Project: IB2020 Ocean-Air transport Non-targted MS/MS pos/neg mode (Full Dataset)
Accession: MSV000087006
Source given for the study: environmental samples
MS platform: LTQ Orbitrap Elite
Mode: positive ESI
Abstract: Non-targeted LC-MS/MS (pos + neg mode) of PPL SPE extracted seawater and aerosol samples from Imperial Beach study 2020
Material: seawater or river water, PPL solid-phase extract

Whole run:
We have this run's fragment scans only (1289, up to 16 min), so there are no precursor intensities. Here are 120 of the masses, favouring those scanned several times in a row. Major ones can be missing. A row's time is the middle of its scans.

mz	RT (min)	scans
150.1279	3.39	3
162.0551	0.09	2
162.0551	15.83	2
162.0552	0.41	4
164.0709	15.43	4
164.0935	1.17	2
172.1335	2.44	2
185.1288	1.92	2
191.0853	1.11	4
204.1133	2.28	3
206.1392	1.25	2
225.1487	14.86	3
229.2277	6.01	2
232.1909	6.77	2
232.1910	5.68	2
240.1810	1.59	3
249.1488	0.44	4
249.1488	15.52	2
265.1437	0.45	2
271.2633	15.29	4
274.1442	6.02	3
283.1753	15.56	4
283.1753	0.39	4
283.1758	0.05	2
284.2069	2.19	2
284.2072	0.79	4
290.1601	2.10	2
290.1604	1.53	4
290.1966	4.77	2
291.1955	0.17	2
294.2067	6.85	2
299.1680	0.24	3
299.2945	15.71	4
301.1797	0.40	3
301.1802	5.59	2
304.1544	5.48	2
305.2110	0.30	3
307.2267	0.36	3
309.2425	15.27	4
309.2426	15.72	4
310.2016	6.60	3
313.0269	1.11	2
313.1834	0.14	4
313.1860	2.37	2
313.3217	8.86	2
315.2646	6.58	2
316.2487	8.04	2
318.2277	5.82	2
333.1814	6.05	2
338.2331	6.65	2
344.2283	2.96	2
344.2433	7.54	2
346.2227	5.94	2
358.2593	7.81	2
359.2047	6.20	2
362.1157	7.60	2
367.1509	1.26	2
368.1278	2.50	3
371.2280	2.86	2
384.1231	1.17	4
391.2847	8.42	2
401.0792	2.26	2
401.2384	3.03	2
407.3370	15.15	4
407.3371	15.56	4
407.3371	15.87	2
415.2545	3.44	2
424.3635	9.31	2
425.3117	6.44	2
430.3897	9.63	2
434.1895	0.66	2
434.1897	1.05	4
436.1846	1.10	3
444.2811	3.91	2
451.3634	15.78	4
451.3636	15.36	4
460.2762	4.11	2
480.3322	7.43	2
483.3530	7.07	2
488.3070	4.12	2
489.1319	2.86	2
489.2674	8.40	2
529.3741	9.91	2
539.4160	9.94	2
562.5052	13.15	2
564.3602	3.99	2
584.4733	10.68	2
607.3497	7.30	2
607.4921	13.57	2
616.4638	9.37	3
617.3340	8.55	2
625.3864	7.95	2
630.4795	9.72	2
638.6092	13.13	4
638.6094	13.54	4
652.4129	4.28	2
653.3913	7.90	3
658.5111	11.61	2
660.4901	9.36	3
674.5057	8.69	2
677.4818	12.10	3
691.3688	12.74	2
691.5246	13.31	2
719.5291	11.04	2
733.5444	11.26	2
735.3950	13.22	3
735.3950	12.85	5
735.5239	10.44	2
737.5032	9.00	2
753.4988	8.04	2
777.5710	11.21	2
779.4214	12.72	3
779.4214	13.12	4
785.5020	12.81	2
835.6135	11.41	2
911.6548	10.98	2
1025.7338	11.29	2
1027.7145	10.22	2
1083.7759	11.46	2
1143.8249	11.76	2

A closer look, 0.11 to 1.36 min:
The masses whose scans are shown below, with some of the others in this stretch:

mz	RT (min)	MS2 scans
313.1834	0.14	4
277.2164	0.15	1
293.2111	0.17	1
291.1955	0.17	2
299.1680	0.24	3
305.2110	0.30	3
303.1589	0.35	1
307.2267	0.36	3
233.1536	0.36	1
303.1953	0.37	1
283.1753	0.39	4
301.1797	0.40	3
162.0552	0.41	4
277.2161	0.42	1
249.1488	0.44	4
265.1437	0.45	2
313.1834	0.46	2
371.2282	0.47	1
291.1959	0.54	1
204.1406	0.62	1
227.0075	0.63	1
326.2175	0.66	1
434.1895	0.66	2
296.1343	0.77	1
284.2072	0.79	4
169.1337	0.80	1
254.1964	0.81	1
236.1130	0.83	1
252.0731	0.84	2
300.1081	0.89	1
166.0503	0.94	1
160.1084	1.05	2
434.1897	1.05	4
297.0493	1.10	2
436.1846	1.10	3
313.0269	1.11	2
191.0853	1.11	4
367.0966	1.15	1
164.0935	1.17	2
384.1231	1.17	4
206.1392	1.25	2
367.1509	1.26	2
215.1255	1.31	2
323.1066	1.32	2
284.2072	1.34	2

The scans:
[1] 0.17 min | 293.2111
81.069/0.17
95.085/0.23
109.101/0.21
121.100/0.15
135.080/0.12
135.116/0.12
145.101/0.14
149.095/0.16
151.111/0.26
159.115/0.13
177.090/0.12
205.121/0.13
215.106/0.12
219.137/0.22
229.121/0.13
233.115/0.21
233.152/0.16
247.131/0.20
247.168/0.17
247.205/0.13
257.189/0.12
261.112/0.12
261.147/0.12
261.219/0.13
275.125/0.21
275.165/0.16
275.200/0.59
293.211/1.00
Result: Ion formula C18H29O3+; adduct and structure open. Estimated probability 0.98.
Peaks:
- 81.069 C6H9+
- 95.085 C7H11+ (loss of C11H18O3)
- 109.101 C8H13+ (loss of C10H16O3)
- 121.100 C9H13+ (loss of C9H16O3)
- 135.080 C9H11O+ (loss of C9H18O2)
- 135.116 C10H15+ (loss of C8H14O3)
- 145.101 C11H13+ (loss of C7H16O3)
- 149.095 C10H13O+ (loss of C8H16O2)
- 151.111 C10H15O+ (loss of C8H14O2)
- 159.115 C12H15+ (loss of C6H14O3)
- 177.090 C11H13O2+ (loss of C7H16O)
- 205.121 C13H17O2+ (loss of C5H12O)
- 219.137 C14H19O2+ (loss of C4H10O)
- 233.152 C15H21O2+ (loss of C3H8O)
- 247.168 C16H23O2+ (loss of C2H6O)
- 247.205 C17H27O+ (loss of CH2O2)
- 257.189 C18H25O+ (loss of 2 H2O)
- 275.200 C18H27O2+ (loss of H2O)
- 293.211 C18H29O3+ precursor

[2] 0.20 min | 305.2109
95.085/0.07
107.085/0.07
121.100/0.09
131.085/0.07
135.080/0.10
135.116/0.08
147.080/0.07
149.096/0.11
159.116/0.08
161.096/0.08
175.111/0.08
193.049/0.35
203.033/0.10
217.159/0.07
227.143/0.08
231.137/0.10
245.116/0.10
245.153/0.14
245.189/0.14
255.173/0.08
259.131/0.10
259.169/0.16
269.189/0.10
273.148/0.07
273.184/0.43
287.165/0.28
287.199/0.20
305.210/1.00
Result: Ion formula C19H29O3+; adduct and structure open. Estimated probability 0.98.
Peaks:
- 95.085 C7H11+
- 107.085 C8H11+ (loss of C11H18O3)
- 121.100 C9H13+ (loss of C10H16O3)
- 131.085 C10H11+ (loss of C9H18O3)
- 135.080 C9H11O+ (loss of C10H18O2)
- 135.116 C10H15+ (loss of C9H14O3)
- 147.080 C10H11O+ (loss of C9H18O2)
- 149.096 C10H13O+ (loss of C9H16O2)
- 159.116 C12H15+ (loss of C7H14O3)
- 161.096 C11H13O+ (loss of C8H16O2)
- 175.111 C12H15O+ (loss of C7H14O2)
- 217.159 C15H21O+ (loss of C4H8O2)
- 227.143 C16H19O+
- 231.137 C15H19O2+ (loss of C4H10O)
- 245.153 C16H21O2+ (loss of C3H8O)
- 245.189 C17H25O+ (loss of C2H4O2)
- 255.173 C18H23O+
- 259.169 C17H23O2+ (loss of C2H6O)
- 269.189 C19H25O+ (loss of 2 H2O)
- 273.184 C18H25O2+ (loss of CH4O)
- 287.199 C19H27O2+ (loss of H2O)
- 305.210 C19H29O3+ precursor

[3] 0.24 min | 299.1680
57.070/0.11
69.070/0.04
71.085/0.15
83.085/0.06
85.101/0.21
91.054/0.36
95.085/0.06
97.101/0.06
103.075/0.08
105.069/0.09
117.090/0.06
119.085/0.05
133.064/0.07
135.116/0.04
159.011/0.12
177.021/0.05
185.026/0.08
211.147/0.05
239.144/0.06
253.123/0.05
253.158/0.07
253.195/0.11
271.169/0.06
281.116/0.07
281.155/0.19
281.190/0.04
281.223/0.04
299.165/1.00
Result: C16H27O3S+; most likely C16H26O3S as [M+H]+. No structure assigned. Estimated probability 0.97. Class: Benzene and substituted derivatives.
Peaks:
- 57.070 C4H9+
- 69.070 C5H9+
- 71.085 C5H11+
- 83.085 C6H11+
- 85.101 C6H13+
- 91.054 C7H7+
- 95.085 C7H11+
- 97.101 C7H13+
- 103.075 C5H11O2+ (loss of C11H16OS)
- 105.069 C8H9+ (loss of C8H18O3S)
- 117.090 C6H13O2+ (loss of C10H14OS)
- 119.085 C9H11+ (loss of C7H16O3S)
- 133.064 C9H9O+
- 135.116 C10H15+ (loss of C6H12O3S)
- 159.011 C6H7O3S+ (loss of C10H20)
- 185.026 C8H9O3S+ (loss of C8H18)
- 211.147 C16H19+
- 281.155 C16H25O2S+ (loss of H2O)
- 299.165 C16H27O3S+ precursor

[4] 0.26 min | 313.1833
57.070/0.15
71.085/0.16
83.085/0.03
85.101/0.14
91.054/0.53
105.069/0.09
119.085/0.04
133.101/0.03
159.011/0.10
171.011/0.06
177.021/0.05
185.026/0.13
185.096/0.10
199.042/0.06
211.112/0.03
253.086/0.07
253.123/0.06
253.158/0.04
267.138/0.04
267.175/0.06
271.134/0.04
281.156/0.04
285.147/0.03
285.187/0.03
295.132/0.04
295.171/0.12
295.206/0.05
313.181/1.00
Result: C17H29O3S+; most likely C17H28O3S as [M+H]+. No structure assigned. Estimated probability 0.94. Class: Benzene and substituted derivatives.
Peaks:
- 57.070 C4H9+
- 71.085 C5H11+
- 83.085 C6H11+
- 85.101 C6H13+
- 91.054 C7H7+
- 105.069 C8H9+
- 119.085 C9H11+ (loss of C8H18O3S)
- 133.101 C10H13+ (loss of C7H16O3S)
- 159.011 C6H7O3S+ (loss of C11H22)
- 171.011 C7H7O3S+ (loss of C10H22)
- 185.026 C8H9O3S+ (loss of C9H20)
- 199.042 C9H11O3S+ (loss of C8H18)
- 281.156 C16H25O2S+ (loss of CH4O)
- 285.187 C16H29O2S+ (loss of CO)
- 295.171 C17H27O2S+ (loss of H2O)
- 313.181 C17H29O3S+ precursor

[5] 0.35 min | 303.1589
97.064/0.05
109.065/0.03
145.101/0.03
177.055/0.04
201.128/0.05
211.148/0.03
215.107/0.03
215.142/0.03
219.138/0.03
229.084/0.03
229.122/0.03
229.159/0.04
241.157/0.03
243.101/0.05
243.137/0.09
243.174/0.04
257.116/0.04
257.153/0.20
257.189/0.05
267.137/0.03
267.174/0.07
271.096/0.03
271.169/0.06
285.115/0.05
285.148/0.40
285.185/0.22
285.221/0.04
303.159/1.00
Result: Ion formula C18H23O4+; adduct and structure open. Estimated probability 0.99.
Peaks:
- 97.064 C6H9O+
- 109.065 C7H9O+ (loss of C11H14O3)
- 145.101 C11H13+ (loss of C7H10O4)
- 177.055 C10H9O3+ (loss of C8H14O)
- 201.128 C14H17O+ (loss of C4H6O3)
- 211.148 C16H19+ (loss of C2H4O4)
- 215.107 C14H15O2+ (loss of C4H8O2)
- 215.142 C15H19O+ (loss of C3H4O3)
- 219.138 C14H19O2+ (loss of C4H4O2)
- 229.122 C15H17O2+ (loss of C3H6O2)
- 241.157 C17H21O+ (loss of CH2O3)
- 243.101 C15H15O3+ (loss of C3H8O)
- 243.137 C16H19O2+ (loss of C2H4O2)
- 257.116 C16H17O3+ (loss of C2H6O)
- 257.153 C17H21O2+ (loss of CH2O2)
- 267.137 C18H19O2+ (loss of 2 H2O)
- 285.148 C18H21O3+ (loss of H2O)
- 303.159 C18H23O4+ precursor

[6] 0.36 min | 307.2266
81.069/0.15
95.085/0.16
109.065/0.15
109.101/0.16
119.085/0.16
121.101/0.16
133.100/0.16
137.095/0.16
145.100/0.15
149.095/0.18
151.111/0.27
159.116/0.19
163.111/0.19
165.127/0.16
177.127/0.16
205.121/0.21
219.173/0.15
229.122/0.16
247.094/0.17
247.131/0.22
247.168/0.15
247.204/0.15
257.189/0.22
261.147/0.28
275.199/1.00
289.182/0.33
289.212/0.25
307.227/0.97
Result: Ion formula C19H31O3+; adduct and structure open. Estimated probability 1.00.
Ranked candidates for C19H30O3 [M+H]+:
- 11% CCC=CCC1=C(CCCCCCCC(=O)OC)CCC1=O (in silico)
- 6% CCCC=CC1=C(CCCCCCCC(=O)OC)C(=O)CC1
- 3% CCC=CC=COC=CC=CCCCCCCCC(=O)OC
- 80% other
Peaks:
- 81.069 C6H9+
- 95.085 C7H11+
- 109.065 C7H9O+ (loss of C12H22O2)
- 109.101 C8H13+ (loss of C11H18O3)
- 119.085 C9H11+ (loss of C10H20O3)
- 121.101 C9H13+ (loss of C10H18O3)
- 133.100 C10H13+ (loss of C9H18O3)
- 137.095 C9H13O+ (loss of C10H18O2)
- 145.100 C11H13+ (loss of C8H18O3)
- 149.095 C10H13O+ (loss of C9H18O2)
- 151.111 C10H15O+ (loss of C9H16O2)
- 159.116 C12H15+ (loss of C7H16O3)
- 163.111 C11H15O+ (loss of C8H16O2)
- 165.127 C11H17O+ (loss of C8H14O2)
- 177.127 C12H17O+ (loss of C7H14O2)
- 205.121 C13H17O2+ (loss of C6H14O)
- 219.173 C15H23O+ (loss of C4H8O2)
- 247.168 C16H23O2+ (loss of C3H8O)
- 247.204 C17H27O+ (loss of C2H4O2)
- 257.189 C18H25O+
- 275.199 C18H27O2+ (loss of CH4O)
- 307.227 C19H31O3+ precursor

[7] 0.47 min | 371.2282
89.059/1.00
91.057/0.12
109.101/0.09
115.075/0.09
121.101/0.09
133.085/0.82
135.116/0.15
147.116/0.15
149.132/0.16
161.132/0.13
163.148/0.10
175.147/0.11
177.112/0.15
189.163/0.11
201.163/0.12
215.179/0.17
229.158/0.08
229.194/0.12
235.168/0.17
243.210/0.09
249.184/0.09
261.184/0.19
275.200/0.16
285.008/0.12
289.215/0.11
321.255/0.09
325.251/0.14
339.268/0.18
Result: [M+H]+ of C16H34O9; best candidate, uncertain: Octaethylene glycol, OCCOCCOCCOCCOCCOCCOCCOCCO. A better scan would help confirm this. Estimated probability 0.67.
Ranked candidates for C16H34O9 [M+H]+:
- 67% Octaethylene glycol, OCCOCCOCCOCCOCCOCCOCCOCCO
- 33% other
Peaks:
- 89.059 C4H9O2+
- 109.101 C8H13+
- 115.075 C6H11O2+
- 121.101 C9H13+
- 133.085 C6H13O3+
- 135.116 C10H15+
- 147.116 C11H15+
- 149.132 C11H17+
- 161.132 C12H17+
- 163.148 C12H19+
- 175.147 C13H19+
- 177.112 C8H17O4+ (loss of C8H18O5)
- 189.163 C14H21+
- 201.163 C15H21+
- 235.168 C15H23O2+

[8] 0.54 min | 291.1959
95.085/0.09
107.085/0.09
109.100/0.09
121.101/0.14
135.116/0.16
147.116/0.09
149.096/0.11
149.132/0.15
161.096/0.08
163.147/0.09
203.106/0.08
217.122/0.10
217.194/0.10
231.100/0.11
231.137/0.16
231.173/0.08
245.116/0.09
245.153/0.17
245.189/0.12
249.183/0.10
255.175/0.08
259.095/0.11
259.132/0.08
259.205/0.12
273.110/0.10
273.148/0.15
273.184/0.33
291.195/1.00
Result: Ion formula C18H27O3+; adduct and structure open. Estimated probability 0.99.
Peaks:
- 95.085 C7H11+ (loss of C11H16O3)
- 107.085 C8H11+ (loss of C10H16O3)
- 109.100 C8H13+ (loss of C10H14O3)
- 121.101 C9H13+ (loss of C9H14O3)
- 135.116 C10H15+ (loss of C8H12O3)
- 147.116 C11H15+ (loss of C7H12O3)
- 149.096 C10H13O+ (loss of C8H14O2)
- 149.132 C11H17+ (loss of C7H10O3)
- 161.096 C11H13O+ (loss of C7H14O2)
- 163.147 C12H19+ (loss of C6H8O3)
- 203.106 C13H15O2+ (loss of C5H12O)
- 217.122 C14H17O2+ (loss of C4H10O)
- 217.194 C16H25+ (loss of C2H2O3)
- 231.137 C15H19O2+ (loss of C3H8O)
- 231.173 C16H23O+ (loss of C2H4O2)
- 245.153 C16H21O2+ (loss of C2H6O)
- 245.189 C17H25O+ (loss of CH2O2)
- 249.183 C16H25O2+ (loss of C2H2O)
- 273.184 C18H25O2+ (loss of H2O)
- 291.195 C18H27O3+ precursor

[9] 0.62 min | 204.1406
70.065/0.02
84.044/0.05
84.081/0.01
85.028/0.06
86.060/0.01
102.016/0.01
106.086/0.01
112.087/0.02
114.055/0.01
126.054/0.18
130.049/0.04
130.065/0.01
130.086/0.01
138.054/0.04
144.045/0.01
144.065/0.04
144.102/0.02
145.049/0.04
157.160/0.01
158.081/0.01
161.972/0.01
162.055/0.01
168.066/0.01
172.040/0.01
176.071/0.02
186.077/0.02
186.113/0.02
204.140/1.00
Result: Small ions: 84.081 C5H10N+, 70.065 C4H8N+.

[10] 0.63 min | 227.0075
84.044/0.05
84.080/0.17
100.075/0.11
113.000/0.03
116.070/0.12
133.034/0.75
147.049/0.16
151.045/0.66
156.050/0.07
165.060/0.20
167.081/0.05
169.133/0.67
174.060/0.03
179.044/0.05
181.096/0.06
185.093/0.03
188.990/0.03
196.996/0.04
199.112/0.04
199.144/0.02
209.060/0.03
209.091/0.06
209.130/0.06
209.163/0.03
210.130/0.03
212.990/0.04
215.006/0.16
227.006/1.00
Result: Losses from the precursor: SO3 to 147.049.

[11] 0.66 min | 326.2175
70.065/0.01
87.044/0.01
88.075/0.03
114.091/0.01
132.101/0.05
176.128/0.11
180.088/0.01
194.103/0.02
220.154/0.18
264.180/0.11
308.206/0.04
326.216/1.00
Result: C14H32NO7+; most likely C14H31NO7 as [M+H]+. No structure assigned. Estimated probability 0.95.
Ranked candidates for C14H31NO7 [M+H]+:
- 24% 2-[bis[2-[2-(2-hydroxyethoxy)ethoxy]ethyl]amino]ethanol, OCCOCCOCCN(CCO)CCOCCOCCO
- 16% OCCOCCOCCN(CCOCCO)CCOCCO
- 8% OCCOCCOCCNCCOCCOCCOCCO
- 5% OCCOCCOCCOCCN(CCO)CCOCCO
- 47% other
Peaks:
- 87.044 C4H7O2+
- 88.075 C4H10NO+
- 114.091 C6H12NO+
- 132.101 C6H14NO2+ (loss of C8H18O5)
- 176.128 C8H18NO3+ (loss of C6H14O4)
- 220.154 C10H22NO4+ (loss of C4H10O3)
- 264.180 C12H26NO5+ (loss of C2H6O2)
- 308.206 C14H30NO6+ (loss of H2O)
- 326.216 C14H32NO7+ precursor

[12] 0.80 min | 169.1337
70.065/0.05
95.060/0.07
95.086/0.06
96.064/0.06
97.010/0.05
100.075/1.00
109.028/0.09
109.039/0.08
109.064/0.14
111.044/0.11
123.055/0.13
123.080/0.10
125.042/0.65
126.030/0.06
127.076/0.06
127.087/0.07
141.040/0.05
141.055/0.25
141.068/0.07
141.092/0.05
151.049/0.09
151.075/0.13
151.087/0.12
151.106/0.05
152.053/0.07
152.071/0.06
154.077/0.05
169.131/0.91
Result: Tentative composition C9H17N2O+.

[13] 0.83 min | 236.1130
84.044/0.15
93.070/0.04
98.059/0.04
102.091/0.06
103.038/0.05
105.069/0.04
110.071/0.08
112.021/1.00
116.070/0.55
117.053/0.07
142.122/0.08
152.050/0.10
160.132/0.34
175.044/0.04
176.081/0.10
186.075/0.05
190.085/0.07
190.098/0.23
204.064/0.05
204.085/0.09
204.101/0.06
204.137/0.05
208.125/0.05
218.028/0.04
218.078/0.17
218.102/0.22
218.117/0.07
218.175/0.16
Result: Losses from the precursor: H2O to 218.102. Small ions: 160.132 C8H18NO2+, 116.070 C5H10NO2+, 110.071 C5H8N3+, 102.091 C5H12NO+, 84.044 C4H6NO+.

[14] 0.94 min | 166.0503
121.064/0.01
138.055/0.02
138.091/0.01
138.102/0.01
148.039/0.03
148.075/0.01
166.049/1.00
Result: Tentative composition C8H8NO3+. Estimated probability 0.89.
Ranked candidates for C8H7NO3 [M+H]+:
- 6% Formylanthranilic acid, O=CNc1ccccc1C(=O)O
- 4% 2-Hydroxy-4H-benzo[1,4]oxazin-3-one, O=C1Nc2ccccc2OC1O
- 90% other
Peaks:
- 138.055 C7H8NO2+ (loss of CO)
- 148.039 C8H6NO2+ (loss of H2O)
- 166.049 C8H8NO3+ precursor

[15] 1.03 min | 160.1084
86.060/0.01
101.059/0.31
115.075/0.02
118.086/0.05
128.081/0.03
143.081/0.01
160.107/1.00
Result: C6H14N3O2+; most likely C6H13N3O2 as [M+H]+. No structure assigned. Estimated probability 0.97. Class: Carboxylic acids and derivatives.
Ranked candidates for C6H13N3O2 [M+H]+:
- 37% Guanidinobutyric acid methyl ester, COC(=O)CCCNC(=N)N
- 7% delta-guanidinovaleric acid, N=C(N)NCCCCC(=O)O
- 56% other
Peaks:
- 86.060 C4H8NO+ (loss of C2H6N2O)
- 101.059 C5H9O2+ (loss of CH5N3)
- 118.086 C5H12NO2+ (loss of CH2N2)
- 128.081 C5H10N3O+ (loss of CH4O)
- 143.081 C6H11N2O2+ (loss of NH3)
- 160.107 C6H14N3O2+ precursor

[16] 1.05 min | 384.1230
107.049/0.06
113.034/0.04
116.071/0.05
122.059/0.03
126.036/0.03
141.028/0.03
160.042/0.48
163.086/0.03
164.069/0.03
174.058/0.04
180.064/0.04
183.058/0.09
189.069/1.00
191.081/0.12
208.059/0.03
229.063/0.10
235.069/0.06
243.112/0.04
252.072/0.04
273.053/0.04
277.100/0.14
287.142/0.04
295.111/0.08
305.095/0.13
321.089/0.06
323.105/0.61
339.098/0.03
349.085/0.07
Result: [M+H]+ of C16H21N3O6S; a weak lead is amoxicilloic acid, CC1(C)SC(C(NC(=O)C(N)c2ccc(O)cc2)C(=O)O)NC1C(=O)O or something close to it. Estimated probability 0.55.
Peaks:
- 107.049 C7H7O+
- 116.071 C5H10NO2+
- 160.042 C6H10NO2S+
- 174.058 C7H12NO2S+
- 180.064 C9H10NO3+
- 183.058 C8H11N2OS+
- 191.081 C10H11N2O2+ (loss of C6H11NO4S)
- 229.063 C9H13N2O3S+ (loss of C7H9NO3)
- 277.100 C14H17N2O2S+ (loss of C2H5NO4)
- 295.111 C14H19N2O3S+ (loss of C2H3NO3)
- 305.095 C15H17N2O3S+ (loss of CH5NO3)
- 321.089 C15H17N2O4S+ (loss of CH5NO2)
- 323.105 C15H19N2O4S+ (loss of CH3NO2)

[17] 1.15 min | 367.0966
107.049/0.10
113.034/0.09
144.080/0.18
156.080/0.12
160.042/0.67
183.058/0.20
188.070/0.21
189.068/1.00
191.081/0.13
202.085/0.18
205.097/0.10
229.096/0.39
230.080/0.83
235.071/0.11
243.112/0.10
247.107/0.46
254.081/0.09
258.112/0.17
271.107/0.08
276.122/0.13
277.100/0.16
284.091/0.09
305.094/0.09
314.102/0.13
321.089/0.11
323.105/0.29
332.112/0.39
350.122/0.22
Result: Comes out with scan 16, and together they fit one molecule, C16H21N3O6S, as [M+H]+ there and [M+H-NH3]+ here. The ion is then C16H19N2O6S+.
Peaks:
- 107.049 C7H7O+
- 113.034 C4H5N2O2+
- 144.080 C10H10N+
- 156.080 C11H10N+
- 160.042 C6H10NO2S+
- 183.058 C8H11N2OS+ (loss of C8H8O5)
- 188.070 C11H10NO2+ (loss of C5H9NO4S)
- 191.081 C10H11N2O2+ (loss of C6H8O4S)
- 202.085 C12H12NO2+ (loss of C4H7NO4S)
- 205.097 C11H13N2O2+ (loss of C5H6O4S)
- 229.096 C13H13N2O2+ (loss of C3H6O4S)
- 230.080 C13H12NO3+ (loss of C3H7NO3S)
- 235.071 C11H11N2O4+ (loss of C5H8O2S)
- 243.112 C14H15N2O2+ (loss of C2H4O4S)
- 247.107 C13H15N2O3+ (loss of C3H4O3S)
- 254.081 C15H12NO3+
- 258.112 C15H16NO3+ (loss of CH3NO3S)
- 271.107 C15H15N2O3+ (loss of CH4O3S)
- 276.122 C15H18NO4+ (loss of CHNO2S)
- 277.100 C14H17N2O2S+ (loss of C2H2O4)
- 284.091 C16H14NO4+
- 305.094 C15H17N2O3S+ (loss of CH2O3)
- 321.089 C15H17N2O4S+ (loss of CH2O2)
- 323.105 C15H19N2O4S+ (loss of CO2)

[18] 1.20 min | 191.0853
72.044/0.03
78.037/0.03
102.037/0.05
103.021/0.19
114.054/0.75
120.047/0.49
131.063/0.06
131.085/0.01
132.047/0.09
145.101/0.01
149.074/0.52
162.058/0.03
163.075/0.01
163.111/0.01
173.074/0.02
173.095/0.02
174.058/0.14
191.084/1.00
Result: C7H15N2O2S+; most likely C7H14N2O2S as [M+H]+. No structure assigned. Estimated probability 0.90. Class: Carboxylic acids and derivatives.
Ranked candidates for C7H14N2O2S [M+H]+:
- 38% S-[2-(3-aminopropanoylamino)ethyl] ethanethioate, CC(=O)SCCNC(=O)CCN
- 4% CC(=O)NCCC(=O)SCCN (in silico)
- 58% other
Peaks:
- 78.037 C2H8NS+ (loss of C5H7NO2)
- 102.037 C4H8NS+ (loss of C3H7NO2)
- 103.021 C4H7OS+ (loss of C3H8N2O)
- 114.054 C5H8NO2+ (loss of C2H7NS)
- 120.047 C4H10NOS+ (loss of C3H5NO)
- 131.063 C5H11N2S+ (loss of C2H4O2)
- 132.047 C5H10NOS+ (loss of C2H5NO)
- 149.074 C5H13N2OS+ (loss of C2H2O)
- 162.058 C6H12NO2S+ (loss of CH3N)
- 174.058 C7H12NO2S+ (loss of NH3)
- 191.084 C7H15N2O2S+ precursor

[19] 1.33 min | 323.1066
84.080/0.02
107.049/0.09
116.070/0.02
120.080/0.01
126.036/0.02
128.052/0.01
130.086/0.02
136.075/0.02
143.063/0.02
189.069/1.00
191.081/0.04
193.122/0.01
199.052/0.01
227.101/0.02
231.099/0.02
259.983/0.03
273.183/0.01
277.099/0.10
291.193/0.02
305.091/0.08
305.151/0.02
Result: Tentative composition C15H19N2O4S+. Estimated probability 0.66.
Peaks:
- 107.049 C7H7O+
- 189.069 C7H13N2O2S+ (loss of C8H6O2)
- 191.081 C10H11N2O2+ (loss of C5H8O2S)
- 277.099 C14H17N2O2S+ (loss of CH2O2)

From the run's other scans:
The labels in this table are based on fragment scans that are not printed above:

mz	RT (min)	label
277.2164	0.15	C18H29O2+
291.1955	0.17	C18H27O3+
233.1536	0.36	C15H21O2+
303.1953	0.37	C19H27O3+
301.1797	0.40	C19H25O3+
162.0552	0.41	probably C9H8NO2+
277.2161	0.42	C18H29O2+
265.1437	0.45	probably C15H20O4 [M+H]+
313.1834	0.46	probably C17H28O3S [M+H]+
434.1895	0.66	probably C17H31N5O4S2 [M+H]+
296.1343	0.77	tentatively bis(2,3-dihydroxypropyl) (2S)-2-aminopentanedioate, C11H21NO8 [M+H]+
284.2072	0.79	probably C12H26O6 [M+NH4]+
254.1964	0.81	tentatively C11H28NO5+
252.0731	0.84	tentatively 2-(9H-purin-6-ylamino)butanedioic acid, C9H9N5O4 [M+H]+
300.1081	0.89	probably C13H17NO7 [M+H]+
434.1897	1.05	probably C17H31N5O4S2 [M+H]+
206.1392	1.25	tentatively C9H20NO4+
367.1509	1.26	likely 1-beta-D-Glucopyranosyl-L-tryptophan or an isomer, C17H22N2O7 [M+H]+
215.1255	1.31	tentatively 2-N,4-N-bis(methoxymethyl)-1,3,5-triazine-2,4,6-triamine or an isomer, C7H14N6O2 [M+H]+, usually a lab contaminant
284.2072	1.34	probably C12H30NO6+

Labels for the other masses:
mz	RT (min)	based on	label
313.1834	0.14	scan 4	probably C17H28O3S [M+H]+
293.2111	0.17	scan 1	C18H29O3+
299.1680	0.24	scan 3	probably C16H26O3S [M+H]+
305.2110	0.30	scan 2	C19H29O3+
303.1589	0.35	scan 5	C18H23O4+
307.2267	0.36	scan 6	C19H31O3+
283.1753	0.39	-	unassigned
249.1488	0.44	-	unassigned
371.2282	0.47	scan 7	tentatively Octaethylene glycol, C16H34O9 [M+H]+, usually a lab contaminant
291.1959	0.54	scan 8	C18H27O3+
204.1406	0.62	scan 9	unassigned
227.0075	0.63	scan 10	unassigned
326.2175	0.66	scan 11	probably C14H31NO7 [M+H]+
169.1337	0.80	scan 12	tentatively C9H17N2O+
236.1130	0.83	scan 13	unassigned
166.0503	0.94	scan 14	tentatively C8H8NO3+
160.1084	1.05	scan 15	probably C6H13N3O2 [M+H]+
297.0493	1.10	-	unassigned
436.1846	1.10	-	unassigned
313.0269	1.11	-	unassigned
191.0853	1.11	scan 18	probably C7H14N2O2S [M+H]+
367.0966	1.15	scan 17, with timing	probably [M+H-NH3]+ of the molecule that gives 384.1231 (tentatively amoxicilloic acid or an isomer)
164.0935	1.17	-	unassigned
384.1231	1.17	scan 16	tentatively amoxicilloic acid or an isomer, C16H21N3O6S [M+H]+
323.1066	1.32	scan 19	tentatively C15H19N2O4S+

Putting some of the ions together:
- At 1.17 min, 2 masses probably come from one molecule, tentatively amoxicilloic acid or an isomer (C16H21N3O6S): 384.1231 [M+H]+ and 367.0966 [M+H-NH3]+.